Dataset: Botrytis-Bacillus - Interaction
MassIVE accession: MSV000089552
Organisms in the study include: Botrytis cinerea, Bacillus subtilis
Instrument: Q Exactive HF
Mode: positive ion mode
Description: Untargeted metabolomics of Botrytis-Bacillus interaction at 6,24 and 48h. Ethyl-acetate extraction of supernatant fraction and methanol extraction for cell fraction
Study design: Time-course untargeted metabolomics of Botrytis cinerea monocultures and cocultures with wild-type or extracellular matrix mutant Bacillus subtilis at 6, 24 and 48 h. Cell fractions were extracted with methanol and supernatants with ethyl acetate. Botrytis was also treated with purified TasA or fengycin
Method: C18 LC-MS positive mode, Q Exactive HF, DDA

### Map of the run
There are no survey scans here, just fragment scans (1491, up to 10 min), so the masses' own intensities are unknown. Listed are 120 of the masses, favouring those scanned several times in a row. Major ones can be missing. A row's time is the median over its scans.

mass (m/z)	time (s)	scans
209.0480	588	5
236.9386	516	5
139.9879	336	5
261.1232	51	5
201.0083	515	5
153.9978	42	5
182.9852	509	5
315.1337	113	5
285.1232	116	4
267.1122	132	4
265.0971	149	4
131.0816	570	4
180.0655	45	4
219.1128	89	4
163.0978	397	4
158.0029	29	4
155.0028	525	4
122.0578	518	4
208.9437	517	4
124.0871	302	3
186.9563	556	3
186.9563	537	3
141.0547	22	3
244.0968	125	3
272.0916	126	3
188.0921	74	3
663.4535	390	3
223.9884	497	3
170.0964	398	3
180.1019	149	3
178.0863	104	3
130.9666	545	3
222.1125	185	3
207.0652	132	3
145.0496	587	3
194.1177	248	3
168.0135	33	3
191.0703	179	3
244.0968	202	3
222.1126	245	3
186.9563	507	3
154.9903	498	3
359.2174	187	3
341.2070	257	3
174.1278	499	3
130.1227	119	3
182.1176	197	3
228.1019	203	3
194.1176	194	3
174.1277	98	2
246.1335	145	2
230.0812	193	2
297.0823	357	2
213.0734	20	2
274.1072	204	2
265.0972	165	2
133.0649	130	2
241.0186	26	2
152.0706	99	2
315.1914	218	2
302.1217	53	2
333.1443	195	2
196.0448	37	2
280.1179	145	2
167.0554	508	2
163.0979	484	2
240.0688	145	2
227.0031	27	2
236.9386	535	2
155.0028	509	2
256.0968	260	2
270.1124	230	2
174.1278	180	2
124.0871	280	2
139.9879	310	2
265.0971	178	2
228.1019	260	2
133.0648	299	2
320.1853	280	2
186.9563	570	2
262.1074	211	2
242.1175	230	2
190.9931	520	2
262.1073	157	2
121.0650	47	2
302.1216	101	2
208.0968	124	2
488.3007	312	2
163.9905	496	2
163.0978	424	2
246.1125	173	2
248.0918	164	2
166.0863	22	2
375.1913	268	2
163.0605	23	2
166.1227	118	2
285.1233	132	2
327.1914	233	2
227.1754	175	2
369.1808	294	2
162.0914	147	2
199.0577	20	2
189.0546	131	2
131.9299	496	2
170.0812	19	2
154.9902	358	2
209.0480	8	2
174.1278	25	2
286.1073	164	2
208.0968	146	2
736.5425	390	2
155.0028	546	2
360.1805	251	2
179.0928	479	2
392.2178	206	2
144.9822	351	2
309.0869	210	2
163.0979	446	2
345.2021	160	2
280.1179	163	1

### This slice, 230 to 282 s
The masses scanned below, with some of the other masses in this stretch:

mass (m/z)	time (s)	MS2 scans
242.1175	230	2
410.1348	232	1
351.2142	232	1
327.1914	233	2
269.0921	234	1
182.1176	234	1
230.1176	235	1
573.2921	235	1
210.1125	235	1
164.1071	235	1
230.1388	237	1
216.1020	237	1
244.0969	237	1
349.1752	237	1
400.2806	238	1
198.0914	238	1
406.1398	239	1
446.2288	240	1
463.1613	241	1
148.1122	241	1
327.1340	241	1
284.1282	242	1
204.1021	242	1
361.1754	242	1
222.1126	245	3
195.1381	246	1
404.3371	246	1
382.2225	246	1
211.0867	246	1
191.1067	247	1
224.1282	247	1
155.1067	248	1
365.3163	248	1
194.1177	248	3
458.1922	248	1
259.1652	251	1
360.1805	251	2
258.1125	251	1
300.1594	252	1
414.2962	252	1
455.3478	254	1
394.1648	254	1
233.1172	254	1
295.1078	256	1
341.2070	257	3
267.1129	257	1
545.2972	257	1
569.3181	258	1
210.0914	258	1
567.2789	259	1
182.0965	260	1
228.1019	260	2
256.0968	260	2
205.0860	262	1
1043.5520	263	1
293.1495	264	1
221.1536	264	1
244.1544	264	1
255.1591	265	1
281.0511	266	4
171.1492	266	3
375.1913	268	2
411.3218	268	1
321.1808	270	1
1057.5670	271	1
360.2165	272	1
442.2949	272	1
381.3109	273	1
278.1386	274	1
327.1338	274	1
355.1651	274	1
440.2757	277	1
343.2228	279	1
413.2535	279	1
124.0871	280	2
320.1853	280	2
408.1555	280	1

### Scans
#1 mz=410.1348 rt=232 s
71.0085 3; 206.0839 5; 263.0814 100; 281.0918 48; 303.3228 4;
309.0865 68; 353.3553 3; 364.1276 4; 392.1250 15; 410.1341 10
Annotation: C21H20N3O6+; most likely C21H19N3O6 as [M+H]+. No structure assigned.
Chance of each structure for C21H19N3O6 [M+H]+: CC(O)C(NC(=O)c1cc2c([nH]c3ccccc32)c(-c2ccc(CO)o2)n1)C(=O)O (in silico): 0.16; something else: 0.84
Assigned peaks: 263.0814 = C16H11N2O2+; 281.0918 = C16H13N2O3+; 392.1250 = C21H18N3O5+ (loss of H2O); 410.1341 = C21H20N3O6+ precursor

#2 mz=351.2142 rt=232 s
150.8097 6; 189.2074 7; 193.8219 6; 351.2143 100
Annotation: Ion formula probably C18H32NaO5+. Another ion of the same compound would help confirm this.

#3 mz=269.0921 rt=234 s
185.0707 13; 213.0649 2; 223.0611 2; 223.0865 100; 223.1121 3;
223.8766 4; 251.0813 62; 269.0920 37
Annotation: Tentatively 4-oxo-4-(9H-pyrido[3,4-b]indol-1-yl)butanoic acid, O=C(O)CCC(=O)c1nccc2c1[nH]c1ccccc12 (C15H12N2O3, [M+H]+).
Chance of each structure for C15H12N2O3 [M+H]+: 4-oxo-4-(9H-pyrido[3,4-b]indol-1-yl)butanoic acid, O=C(O)CCC(=O)c1nccc2c1[nH]c1ccccc12: 0.54; something else: 0.46
Assigned peaks: 185.0707 = C11H9N2O+ (loss of C4H4O2); 223.0865 = C14H11N2O+ (loss of CH2O2); 251.0813 = C15H11N2O2+ (loss of H2O); 269.0920 = C15H13N2O3+ precursor

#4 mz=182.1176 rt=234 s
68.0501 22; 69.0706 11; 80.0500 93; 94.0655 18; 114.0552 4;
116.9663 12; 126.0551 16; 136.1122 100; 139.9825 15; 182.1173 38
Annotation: The ion is C10H16NO2+. Class: Carboxylic acids and derivatives. Possibly formed in the source.
Assigned peaks: 68.0501 = C4H6N+; 69.0706 = C5H9+; 80.0500 = C5H6N+; 94.0655 = C6H8N+ (loss of C4H8O2); 114.0552 = C5H8NO2+ (loss of C5H8); 126.0551 = C6H8NO2+ (loss of C4H8); 136.1122 = C9H14N+ (loss of CH2O2); 182.1173 = C10H16NO2+ precursor

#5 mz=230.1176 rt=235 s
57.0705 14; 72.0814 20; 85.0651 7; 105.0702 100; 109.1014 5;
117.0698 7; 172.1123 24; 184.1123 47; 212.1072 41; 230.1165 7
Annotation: C14H16NO2+; most likely C14H15NO2 as [M+H]+. No structure assigned.
Assigned peaks: 57.0705 = C4H9+; 72.0814 = C4H10N+; 85.0651 = C5H9O+; 105.0702 = C8H9+; 109.1014 = C8H13+; 117.0698 = C9H9+; 172.1123 = C12H14N+ (loss of C2H2O2); 184.1123 = C13H14N+ (loss of CH2O2); 212.1072 = C14H14NO+ (loss of H2O); 230.1165 = C14H16NO2+ precursor

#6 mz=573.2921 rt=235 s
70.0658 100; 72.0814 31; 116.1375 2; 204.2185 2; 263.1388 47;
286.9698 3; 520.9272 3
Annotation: C29H41N4O8+; most likely C29H40N4O8 as [M+H]+. No structure assigned. Another ion of the same compound would help confirm this.
Assigned peaks: 70.0658 = C4H8N+; 72.0814 = C4H10N+; 263.1388 = C14H19N2O3+

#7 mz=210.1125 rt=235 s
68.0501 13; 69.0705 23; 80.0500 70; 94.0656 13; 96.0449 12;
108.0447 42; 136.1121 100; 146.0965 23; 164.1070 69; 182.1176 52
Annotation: C11H16NO3+; most likely C11H15NO3 as [M+H]+. No structure assigned. Class: Carboxylic acids and derivatives.
Chance of each structure for C11H15NO3 [M+H]+: 2-(2-formylpyrrol-1-yl)-4-methylpentanoic acid, CC(C)CC(C(=O)O)n1cccc1C=O: 0.24; 2-(2-formylpyrrol-1-yl)-3-methylpentanoic acid, CCC(C)C(C(=O)O)n1cccc1C=O: 0.15; 6-(5-formyl-1H-pyrrol-2-yl)hexanoic acid, O=Cc1ccc(CCCCCC(=O)O)[nH]1: 0.05; something else: 0.56
Assigned peaks: 68.0501 = C4H6N+; 69.0705 = C5H9+; 80.0500 = C5H6N+; 94.0656 = C6H8N+; 96.0449 = C5H6NO+; 108.0447 = C6H6NO+; 136.1121 = C9H14N+ (loss of C2H2O3); 146.0965 = C10H12N+ (loss of CH2O2 + H2O); 164.1070 = C10H14NO+ (loss of CH2O2); 182.1176 = C10H16NO2+ (loss of CO)

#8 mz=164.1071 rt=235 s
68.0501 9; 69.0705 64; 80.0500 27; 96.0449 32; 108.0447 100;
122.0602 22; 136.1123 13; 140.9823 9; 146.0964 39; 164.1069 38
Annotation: The ion is C10H14NO+. Possibly formed in the source.
Assigned peaks: 68.0501 = C4H6N+ (loss of C6H8O); 69.0705 = C5H9+ (loss of C5H5NO); 80.0500 = C5H6N+ (loss of C5H8O); 96.0449 = C5H6NO+ (loss of C5H8); 108.0447 = C6H6NO+ (loss of C4H8); 122.0602 = C7H8NO+ (loss of C3H6); 136.1123 = C9H14N+ (loss of CO); 146.0964 = C10H12N+ (loss of H2O); 164.1069 = C10H14NO+ precursor

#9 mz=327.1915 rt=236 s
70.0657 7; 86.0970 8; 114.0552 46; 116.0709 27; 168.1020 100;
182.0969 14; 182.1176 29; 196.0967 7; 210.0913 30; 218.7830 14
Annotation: Ion formula probably C16H27N2O5+.
Assigned peaks: 70.0657 = C4H8N+; 86.0970 = C5H12N+; 114.0552 = C5H8NO2+; 116.0709 = C5H10NO2+; 168.1020 = C9H14NO2+; 182.0969 = C13H12N+; 182.1176 = C10H16NO2+; 196.0967 = C10H14NO3+; 210.0913 = C14H12NO+

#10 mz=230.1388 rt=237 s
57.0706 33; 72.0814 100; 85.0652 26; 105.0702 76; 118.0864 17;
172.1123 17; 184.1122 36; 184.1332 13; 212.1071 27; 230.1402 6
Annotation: C11H20NO4+; most likely C11H19NO4 as [M+H]+. No structure assigned. Class: Carboxylic acids and derivatives.
Assigned peaks: 57.0706 = C4H9+; 72.0814 = C4H10N+; 85.0652 = C5H9O+; 105.0702 = C8H9+; 118.0864 = C5H12NO2+; 184.1332 = C10H18NO2+ (loss of CH2O2); 230.1402 = C11H20NO4+ precursor

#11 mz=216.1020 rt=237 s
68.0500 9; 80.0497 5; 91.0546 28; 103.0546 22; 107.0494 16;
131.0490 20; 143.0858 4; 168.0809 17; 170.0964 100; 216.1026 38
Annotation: C13H13NO2, seen as [M+H]+. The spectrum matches 3-phenyl-2-pyrrolylpropanoic acid, O=C(O)C(Cc1ccccc1)n1cccc1 (MSI level 2).
Assigned peaks: 68.0500 = C4H6N+ from *n1cccc1; 80.0497 = C5H6N+; 91.0546 = C7H7+ benzyl/tropylium; 103.0546 = C8H7+; 107.0494 = C7H7O+; 131.0490 = C9H7O+ (loss of C4H7NO); 143.0858 = C11H11+ (loss of C2H3NO2); 168.0809 = C12H10N+ (loss of CH4O2); 170.0964 = C12H12N+ (loss of CH2O2); 216.1026 = C13H14NO2+ precursor

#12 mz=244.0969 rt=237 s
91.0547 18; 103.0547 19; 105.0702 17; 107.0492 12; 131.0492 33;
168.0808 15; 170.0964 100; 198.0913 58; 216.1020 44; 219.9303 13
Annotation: Likely 2-(2-formylpyrrol-1-yl)-3-phenylpropanoic acid, O=Cc1cccn1C(Cc1ccccc1)C(=O)O (C14H13NO3, [M+H]+).
Chance of each structure for C14H13NO3 [M+H]+: 2-(2-formylpyrrol-1-yl)-3-phenylpropanoic acid, O=Cc1cccn1C(Cc1ccccc1)C(=O)O: 0.71; O=C(O)C1=CCC2C(Cc3ccccc3)C(=O)N12: 0.04; something else: 0.25
Assigned peaks: 91.0547 = C7H7+ benzyl/tropylium; 103.0547 = C8H7+; 105.0702 = C8H9+; 107.0492 = C7H7O+; 131.0492 = C9H7O+; 168.0808 = C12H10N+ (loss of C2H4O3); 170.0964 = C12H12N+ (loss of C2H2O3); 198.0913 = C13H12NO+ (loss of CH2O2); 216.1020 = C13H14NO2+ (loss of CO)

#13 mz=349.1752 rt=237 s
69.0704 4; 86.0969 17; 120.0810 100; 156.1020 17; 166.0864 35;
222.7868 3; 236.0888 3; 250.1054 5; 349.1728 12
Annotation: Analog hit: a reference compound | CCCC=CC(=O)NC(Cc1ccccc1)C(=O)O | [M+H]+ | delta +87.0320 | +C3H5NO2. Formula C18H24N2O5, [M+H]+. The link is tentative.
Assigned peaks: 69.0704 = C5H9+; 86.0969 = C5H12N+; 120.0810 = C8H10N+; 156.1020 = C8H14NO2+; 166.0864 = C9H12NO2+; 349.1728 = C18H25N2O5+ precursor

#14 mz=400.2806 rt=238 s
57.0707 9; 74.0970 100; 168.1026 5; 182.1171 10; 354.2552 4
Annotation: Fragments with one fitting formula: 74.0970 C4H12N+. Formula candidates: C20H38N3O5+, score 0.20. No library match.

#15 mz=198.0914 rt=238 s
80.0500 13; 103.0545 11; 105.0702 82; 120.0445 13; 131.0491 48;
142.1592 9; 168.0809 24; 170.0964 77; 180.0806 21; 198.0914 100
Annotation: The ion is C13H12NO+.
Assigned peaks: 80.0500 = C5H6N+; 103.0545 = C8H7+ (loss of C5H5NO); 105.0702 = C8H9+ (loss of C5H3NO); 120.0445 = C7H6NO+ (loss of C6H6); 131.0491 = C9H7O+ (loss of C4H5N); 168.0809 = C12H10N+ (loss of CH2O); 170.0964 = C12H12N+ (loss of CO); 180.0806 = C13H10N+ (loss of H2O); 198.0914 = C13H12NO+ precursor

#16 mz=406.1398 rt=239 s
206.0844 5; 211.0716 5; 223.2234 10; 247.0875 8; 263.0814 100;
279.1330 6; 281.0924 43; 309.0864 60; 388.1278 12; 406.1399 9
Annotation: C22H20N3O5+; most likely C22H19N3O5 as [M+H]+. No structure assigned.
Chance of each structure for C22H19N3O5 [M+H]+: O=C(O)C1CCCN1C(=O)c1cc2c([nH]c3ccccc32)c(-c2ccc(CO)o2)n1 (in silico): 0.21; something else: 0.79
Assigned peaks: 211.0716 = C9H11N2O4+; 247.0875 = C16H11N2O+; 263.0814 = C16H11N2O2+; 281.0924 = C16H13N2O3+; 406.1399 = C22H20N3O5+ precursor

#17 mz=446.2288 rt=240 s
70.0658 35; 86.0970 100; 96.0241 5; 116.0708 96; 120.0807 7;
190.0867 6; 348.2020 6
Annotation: C23H32N3O6+; most likely C23H31N3O6 as [M+H]+. No structure assigned. Class: Carboxylic acids and derivatives.
Assigned peaks: 70.0658 = C4H8N+; 86.0970 = C5H12N+; 116.0708 = C5H10NO2+; 120.0807 = C8H10N+; 190.0867 = C11H12NO2+

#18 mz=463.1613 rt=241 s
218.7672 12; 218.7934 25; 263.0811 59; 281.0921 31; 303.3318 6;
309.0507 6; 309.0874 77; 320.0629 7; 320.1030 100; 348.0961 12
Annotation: C24H23N4O6+; most likely C24H22N4O6 as [M+H]+. No structure assigned.
Chance of each structure for C24H22N4O6 [M+H]+: O=C(NCC(=O)N1CCCC1C(=O)O)c1cc2c([nH]c3ccccc32)c(-c2ccc(CO)o2)n1 (in silico): 0.20; something else: 0.80
Assigned peaks: 263.0811 = C16H11N2O2+; 281.0921 = C16H13N2O3+; 309.0507 = C16H9N2O5+; 309.0874 = C17H13N2O4+; 320.1030 = C18H14N3O3+

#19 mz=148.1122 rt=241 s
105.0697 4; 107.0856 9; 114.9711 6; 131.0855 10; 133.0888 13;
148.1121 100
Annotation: The ion is C10H14N+.
Assigned peaks: 105.0697 = C8H9+ (loss of C2H5N); 107.0856 = C8H11+ (loss of C2H3N); 131.0855 = C10H11+ (loss of NH3); 148.1121 = C10H14N+ precursor

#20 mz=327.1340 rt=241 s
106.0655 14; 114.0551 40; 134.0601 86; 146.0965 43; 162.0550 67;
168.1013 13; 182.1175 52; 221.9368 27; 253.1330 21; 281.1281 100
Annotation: C18H19N2O4+; most likely C18H18N2O4 as [M+H]+. No structure assigned. Class: Carboxylic acids and derivatives.
Assigned peaks: 106.0655 = C7H8N+; 114.0551 = C5H8NO2+; 134.0601 = C8H8NO+; 146.0965 = C10H12N+; 162.0550 = C9H8NO2+; 168.1013 = C9H14NO2+; 253.1330 = C16H17N2O+ (loss of C2H2O3); 281.1281 = C17H17N2O2+ (loss of CH2O2)

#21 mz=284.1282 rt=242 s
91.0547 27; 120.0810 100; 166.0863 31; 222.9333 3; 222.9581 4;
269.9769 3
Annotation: [M+H]+ of C17H17NO3: O=C(Cc1ccccc1)NC(Cc1ccccc1)C(=O)O. Class: Carboxylic acids and derivatives.
Chance of each structure for C17H17NO3 [M+H]+: O=C(Cc1ccccc1)NC(Cc1ccccc1)C(=O)O: 0.93; something else: 0.07
Assigned peaks: 91.0547 = C7H7+ benzyl/tropylium; 120.0810 = C8H10N+ phenylalanine immonium; 166.0863 = C9H12NO2+ from *NC(Cc1ccccc1)C(=O)O

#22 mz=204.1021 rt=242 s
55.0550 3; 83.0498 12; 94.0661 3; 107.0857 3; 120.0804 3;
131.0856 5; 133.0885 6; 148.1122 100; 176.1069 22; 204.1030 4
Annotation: The ion is C12H14NO2+.
Assigned peaks: 83.0498 = C5H7O+; 131.0856 = C10H11+ (loss of C2H3NO2); 148.1122 = C10H14N+ (loss of C2O2); 176.1069 = C11H14NO+ (loss of CO); 204.1030 = C12H14NO2+ precursor

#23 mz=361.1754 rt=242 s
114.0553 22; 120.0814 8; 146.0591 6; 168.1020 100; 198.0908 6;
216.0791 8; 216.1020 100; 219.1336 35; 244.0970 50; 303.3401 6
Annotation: Formula candidates: C19H25N2O5+, score 0.77. Top candidate: [M+H]+ of C19H24N2O5. Under C19H25N2O5+: fragments: 244.0970 C14H14NO3+, 219.1336 C9H19N2O4+, 216.1020 C13H14NO2+, 198.0908 C13H12NO+, 168.1020 C9H14NO2+, 120.0814 C8H10N+, 114.0553 C5H8NO2+. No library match.

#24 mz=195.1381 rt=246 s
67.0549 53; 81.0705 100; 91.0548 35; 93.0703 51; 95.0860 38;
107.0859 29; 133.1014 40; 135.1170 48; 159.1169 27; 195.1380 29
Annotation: The ion is C12H19O2+.
Assigned peaks: 67.0549 = C5H7+; 81.0705 = C6H9+; 91.0548 = C7H7+; 93.0703 = C7H9+; 95.0860 = C7H11+; 107.0859 = C8H11+ (loss of C4H8O2); 133.1014 = C10H13+ (loss of C2H6O2); 135.1170 = C10H15+ (loss of C2H4O2); 159.1169 = C12H15+ (loss of 2 H2O); 195.1380 = C12H19O2+ precursor

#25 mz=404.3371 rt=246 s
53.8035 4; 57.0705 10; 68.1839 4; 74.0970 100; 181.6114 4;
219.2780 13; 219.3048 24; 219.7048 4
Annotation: Ion formula probably C22H46NO5+.
Chance of each structure for C22H42O5 [M+NH4]+: dodecyl 2-[2-(2-methylpentoxy)-2-oxoethoxy]acetate, CCCCCCCCCCCCOC(=O)COCC(=O)OCC(C)CCC: 0.08; hexyl 2-(2-dodecoxy-2-oxoethoxy)acetate, CCCCCCCCCCCCOC(=O)COCC(=O)OCCCCCC: 0.05; hexadecyl 2,4-dihydroxy-2-methyl-3-oxopentanoate, CCCCCCCCCCCCCCCCOC(=O)C(C)(O)C(=O)C(C)O: 0.03; something else: 0.84
Assigned peaks: 57.0705 = C4H9+; 74.0970 = C4H12N+

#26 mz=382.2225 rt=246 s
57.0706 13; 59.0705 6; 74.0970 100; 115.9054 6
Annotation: The ion is C20H32NO6+.
Assigned peaks: 57.0706 = C4H9+; 74.0970 = C4H12N+

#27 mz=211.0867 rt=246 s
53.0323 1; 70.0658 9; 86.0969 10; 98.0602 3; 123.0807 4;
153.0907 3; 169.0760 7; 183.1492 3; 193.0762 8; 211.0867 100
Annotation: The ion is C13H11N2O+.

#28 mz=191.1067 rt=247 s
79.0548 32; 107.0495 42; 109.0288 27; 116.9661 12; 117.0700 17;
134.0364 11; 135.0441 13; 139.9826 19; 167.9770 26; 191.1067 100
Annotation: The ion is C12H15O2+.
Assigned peaks: 79.0548 = C6H7+; 107.0495 = C7H7O+ (loss of C5H8O); 109.0288 = C6H5O2+ (loss of C6H10); 117.0700 = C9H9+ (loss of C3H6O2); 134.0364 = C8H6O2+•; 135.0441 = C8H7O2+ (loss of C4H8); 191.1067 = C12H15O2+ precursor

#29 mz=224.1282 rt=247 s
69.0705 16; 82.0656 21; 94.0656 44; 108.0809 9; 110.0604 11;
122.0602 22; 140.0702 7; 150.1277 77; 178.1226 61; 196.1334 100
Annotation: The ion is C12H18NO3+.
Assigned peaks: 69.0705 = C5H9+; 82.0656 = C5H8N+; 94.0656 = C6H8N+; 108.0809 = C7H10N+; 110.0604 = C6H8NO+; 122.0602 = C7H8NO+; 140.0702 = C7H10NO2+ (loss of C5H8O); 150.1277 = C10H16N+ (loss of C2H2O3); 178.1226 = C11H16NO+ (loss of CH2O2); 196.1334 = C11H18NO2+ (loss of CO)

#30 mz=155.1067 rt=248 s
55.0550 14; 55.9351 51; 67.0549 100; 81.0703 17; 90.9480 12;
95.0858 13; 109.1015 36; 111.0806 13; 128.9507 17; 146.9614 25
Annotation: C9H15O2+; most likely C9H14O2 as [M+H]+. No structure assigned.
Assigned peaks: 55.0550 = C4H7+; 67.0549 = C5H7+ (loss of C4H8O2); 81.0703 = C6H9+ (loss of C3H6O2); 95.0858 = C7H11+ (loss of C2H4O2); 109.1015 = C8H13+ (loss of CH2O2); 111.0806 = C7H11O+ (loss of C2H4O)

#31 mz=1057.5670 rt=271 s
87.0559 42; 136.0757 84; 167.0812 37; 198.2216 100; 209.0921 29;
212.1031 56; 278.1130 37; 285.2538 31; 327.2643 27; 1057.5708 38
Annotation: C49H77N12O14+; most likely C49H76N12O14 as [M+H]+. No structure assigned.
Chance of each structure for C49H76N12O14 [M+H]+: Iturin A-4, CC(C)CCCCCCCCCC1CC(O)=NC(CC(N)=O)C(O)=NC(Cc2ccc(O)cc2)C(O)=NC(CC(N)=O)C(O)=NC(CCC(N)=O)C(=O)N2CCCC2C(O)=NC(CC(N)=O)C(O)=NC(CO)C(O)=N1: 0.16; C-15 iturin A, CCC(C)CCCCCCCCC1CC(=O)NC(CC(N)=O)C(=O)NC(Cc2ccc(O)cc2)C(=O)NC(CC(N)=O)C(=O)NC(CCC(N)=O)C(=O)N2CCCC2C(=O)NC(CC(N)=O)C(=O)NC(CO)C(=O)N1: 0.06; something else: 0.78
Assigned peaks: 87.0559 = C3H7N2O+; 136.0757 = C8H10NO+; 167.0812 = C8H11N2O2+; 198.2216 = C13H28N+; 209.0921 = C10H13N2O3+; 212.1031 = C9H14N3O3+; 285.2538 = C16H33N2O2+; 327.2643 = C18H35N2O3+; 1057.5708 = C49H77N12O14+ precursor

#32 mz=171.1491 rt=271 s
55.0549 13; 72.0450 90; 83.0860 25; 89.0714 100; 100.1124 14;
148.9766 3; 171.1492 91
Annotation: C9H19N2O+; most likely C9H18N2O as [M+H]+. No structure assigned.
Chance of each structure for C9H18N2O [M+H]+: 3-Cyclohexyl-1,1-dimethylurea, CN(C)C(=O)NC1CCCCC1: 0.28; something else: 0.72
Assigned peaks: 55.0549 = C4H7+; 72.0450 = C3H6NO+ (loss of C6H13N); 83.0860 = C6H11+ (loss of C3H8N2O); 89.0714 = C3H9N2O+ (loss of C6H10); 100.1124 = C6H14N+ (loss of C3H5NO); 171.1492 = C9H19N2O+ precursor

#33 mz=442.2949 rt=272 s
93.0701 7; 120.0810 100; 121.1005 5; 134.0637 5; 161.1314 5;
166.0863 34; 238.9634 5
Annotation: C27H40NO4+; most likely C27H39NO4 as [M+H]+. No structure assigned.
Assigned peaks: 93.0701 = C7H9+; 120.0810 = C8H10N+; 121.1005 = C9H13+; 166.0863 = C9H12NO2+

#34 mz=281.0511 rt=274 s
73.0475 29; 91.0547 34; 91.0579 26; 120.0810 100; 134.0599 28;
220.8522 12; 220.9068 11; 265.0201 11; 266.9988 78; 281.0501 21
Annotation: Likely siloxane background ion. This scan alone may not settle the call.

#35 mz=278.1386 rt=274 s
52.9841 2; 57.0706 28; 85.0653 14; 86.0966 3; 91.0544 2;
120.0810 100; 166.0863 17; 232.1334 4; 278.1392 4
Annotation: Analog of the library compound (CCCC=CC(=O)NC(Cc1ccccc1)C(=O)O); mass difference +15.9949, +O. Formula C15H19NO4, [M+H]+. Suggests an extra oxygen (hydroxylated or oxidized form). Treat the relationship as a lead only.
Assigned peaks: 57.0706 = C4H9+; 85.0653 = C5H9O+; 86.0966 = C5H12N+; 91.0544 = C7H7+; 120.0810 = C8H10N+; 166.0863 = C9H12NO2+; 232.1334 = C14H18NO2+ (loss of CH2O2); 278.1392 = C15H20NO4+ precursor

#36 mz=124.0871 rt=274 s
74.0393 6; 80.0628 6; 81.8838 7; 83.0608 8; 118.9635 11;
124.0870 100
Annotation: The ion is C6H10N3+. This scan alone may not settle the call.

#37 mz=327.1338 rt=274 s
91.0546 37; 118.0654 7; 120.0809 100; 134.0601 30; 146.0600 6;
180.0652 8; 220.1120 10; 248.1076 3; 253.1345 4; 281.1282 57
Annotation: Tentatively (2-(hydroxyimino)-3-phenylpropanoyl)-phenylalanine, O=C(NC(Cc1ccccc1)C(=O)O)C(Cc1ccccc1)=NO (C18H18N2O4, [M+H]+). Class: Carboxylic acids and derivatives.
Chance of each structure for C18H18N2O4 [M+H]+: (2-(hydroxyimino)-3-phenylpropanoyl)-phenylalanine, O=C(NC(Cc1ccccc1)C(=O)O)C(Cc1ccccc1)=NO: 0.67; something else: 0.33
Assigned peaks: 91.0546 = C7H7+; 118.0654 = C8H8N+; 120.0809 = C8H10N+; 134.0601 = C8H8NO+; 146.0600 = C9H8NO+; 180.0652 = C9H10NO3+; 220.1120 = C16H14N+; 281.1282 = C17H17N2O2+ (loss of CH2O2)

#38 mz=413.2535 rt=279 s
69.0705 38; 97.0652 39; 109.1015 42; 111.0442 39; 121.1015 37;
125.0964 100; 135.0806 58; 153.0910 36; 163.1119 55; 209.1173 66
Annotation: C22H37O7+; most likely C22H36O7 as [M+H]+. No structure assigned.
Assigned peaks: 69.0705 = C5H9+; 97.0652 = C6H9O+; 109.1015 = C8H13+; 111.0442 = C6H7O2+; 121.1015 = C9H13+; 125.0964 = C8H13O+; 135.0806 = C9H11O+; 153.0910 = C9H13O2+; 163.1119 = C11H15O+; 209.1173 = C12H17O3+

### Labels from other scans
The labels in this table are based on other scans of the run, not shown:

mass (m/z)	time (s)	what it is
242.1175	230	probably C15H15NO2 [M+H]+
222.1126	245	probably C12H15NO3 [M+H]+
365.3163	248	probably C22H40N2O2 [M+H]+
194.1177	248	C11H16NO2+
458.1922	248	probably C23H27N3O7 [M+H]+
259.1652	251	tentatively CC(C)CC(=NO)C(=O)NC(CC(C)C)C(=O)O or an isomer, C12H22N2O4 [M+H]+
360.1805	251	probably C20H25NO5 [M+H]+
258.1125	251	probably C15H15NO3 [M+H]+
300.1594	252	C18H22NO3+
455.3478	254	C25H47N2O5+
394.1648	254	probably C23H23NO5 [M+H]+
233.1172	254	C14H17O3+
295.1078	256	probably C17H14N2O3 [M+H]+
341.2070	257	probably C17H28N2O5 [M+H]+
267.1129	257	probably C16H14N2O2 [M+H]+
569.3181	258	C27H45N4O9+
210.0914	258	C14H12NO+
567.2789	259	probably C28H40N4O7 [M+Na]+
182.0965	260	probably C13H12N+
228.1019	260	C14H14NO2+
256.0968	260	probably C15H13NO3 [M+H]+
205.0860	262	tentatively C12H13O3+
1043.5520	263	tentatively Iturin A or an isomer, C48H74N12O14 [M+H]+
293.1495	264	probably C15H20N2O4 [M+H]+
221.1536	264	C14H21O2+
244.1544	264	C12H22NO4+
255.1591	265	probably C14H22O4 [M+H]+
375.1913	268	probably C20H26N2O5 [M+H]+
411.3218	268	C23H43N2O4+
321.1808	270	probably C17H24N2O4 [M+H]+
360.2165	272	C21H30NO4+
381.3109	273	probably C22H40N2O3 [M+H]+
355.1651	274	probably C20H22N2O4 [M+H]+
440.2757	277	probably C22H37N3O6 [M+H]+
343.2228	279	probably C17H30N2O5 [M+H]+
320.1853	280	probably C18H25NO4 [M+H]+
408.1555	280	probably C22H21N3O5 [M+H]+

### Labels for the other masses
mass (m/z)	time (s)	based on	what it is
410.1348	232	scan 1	probably C21H19N3O6 [M+H]+
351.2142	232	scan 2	tentatively C18H32NaO5+
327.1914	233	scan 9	tentatively C16H27N2O5+
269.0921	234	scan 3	tentatively 4-oxo-4-(9H-pyrido[3,4-b]indol-1-yl)butanoic acid, C15H12N2O3 [M+H]+
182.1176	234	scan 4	C10H16NO2+
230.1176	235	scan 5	probably C14H15NO2 [M+H]+
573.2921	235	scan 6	probably C29H40N4O8 [M+H]+
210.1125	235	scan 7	probably C11H15NO3 [M+H]+
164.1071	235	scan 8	C10H14NO+
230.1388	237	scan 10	probably C11H19NO4 [M+H]+
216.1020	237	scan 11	putatively 3-phenyl-2-pyrrolylpropanoic acid, C13H13NO2 [M+H]+
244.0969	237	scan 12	likely 2-(2-formylpyrrol-1-yl)-3-phenylpropanoic acid, C14H13NO3 [M+H]+
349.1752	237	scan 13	probably C18H24N2O5 [M+H]+
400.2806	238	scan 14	unknown
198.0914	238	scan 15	C13H12NO+
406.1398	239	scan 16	probably C22H19N3O5 [M+H]+
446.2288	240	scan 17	probably C23H31N3O6 [M+H]+
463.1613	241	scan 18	probably C24H22N4O6 [M+H]+
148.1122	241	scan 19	C10H14N+
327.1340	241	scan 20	probably C18H18N2O4 [M+H]+
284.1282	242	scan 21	O=C(Cc1ccccc1)NC(Cc1ccccc1)C(=O)O, C17H17NO3 [M+H]+
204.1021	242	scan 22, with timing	probably [M+H-H2O]+ of the molecule that gives 222.1126 (C12H15NO3)
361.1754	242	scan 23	unknown
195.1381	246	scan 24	C12H19O2+
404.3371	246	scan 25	tentatively C22H46NO5+
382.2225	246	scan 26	C20H32NO6+
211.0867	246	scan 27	probably C13H11N2O+
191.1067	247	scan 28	C12H15O2+
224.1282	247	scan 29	C12H18NO3+
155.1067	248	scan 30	probably C9H14O2 [M+H]+
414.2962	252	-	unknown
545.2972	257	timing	probably [M+H]+ of the molecule that gives 567.2789 (C28H40N4O7)
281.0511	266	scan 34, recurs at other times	probably a siloxane background ion (perhaps background, or a peak's tail)
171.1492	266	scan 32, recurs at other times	probably C9H18N2O [M+H]+ (perhaps background, or a peak's tail)
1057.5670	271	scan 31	probably C49H76N12O14 [M+H]+
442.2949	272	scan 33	probably C27H39NO4 [M+H]+
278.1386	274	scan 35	probably C15H19NO4 [M+H]+
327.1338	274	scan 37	tentatively (2-(hydroxyimino)-3-phenylpropanoyl)-phenylalanine, C18H18N2O4 [M+H]+
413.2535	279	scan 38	probably C22H36O7 [M+H]+
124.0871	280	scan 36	probably C6H10N3+

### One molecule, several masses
- At 245 s, 2 masses probably come from one molecule, C12H15NO3: 222.1126 [M+H]+ and 204.1021 [M+H-H2O]+.
- At 259 s, 2 masses probably come from one molecule, C28H40N4O7: 567.2789 [M+Na]+ and 545.2972 [M+H]+.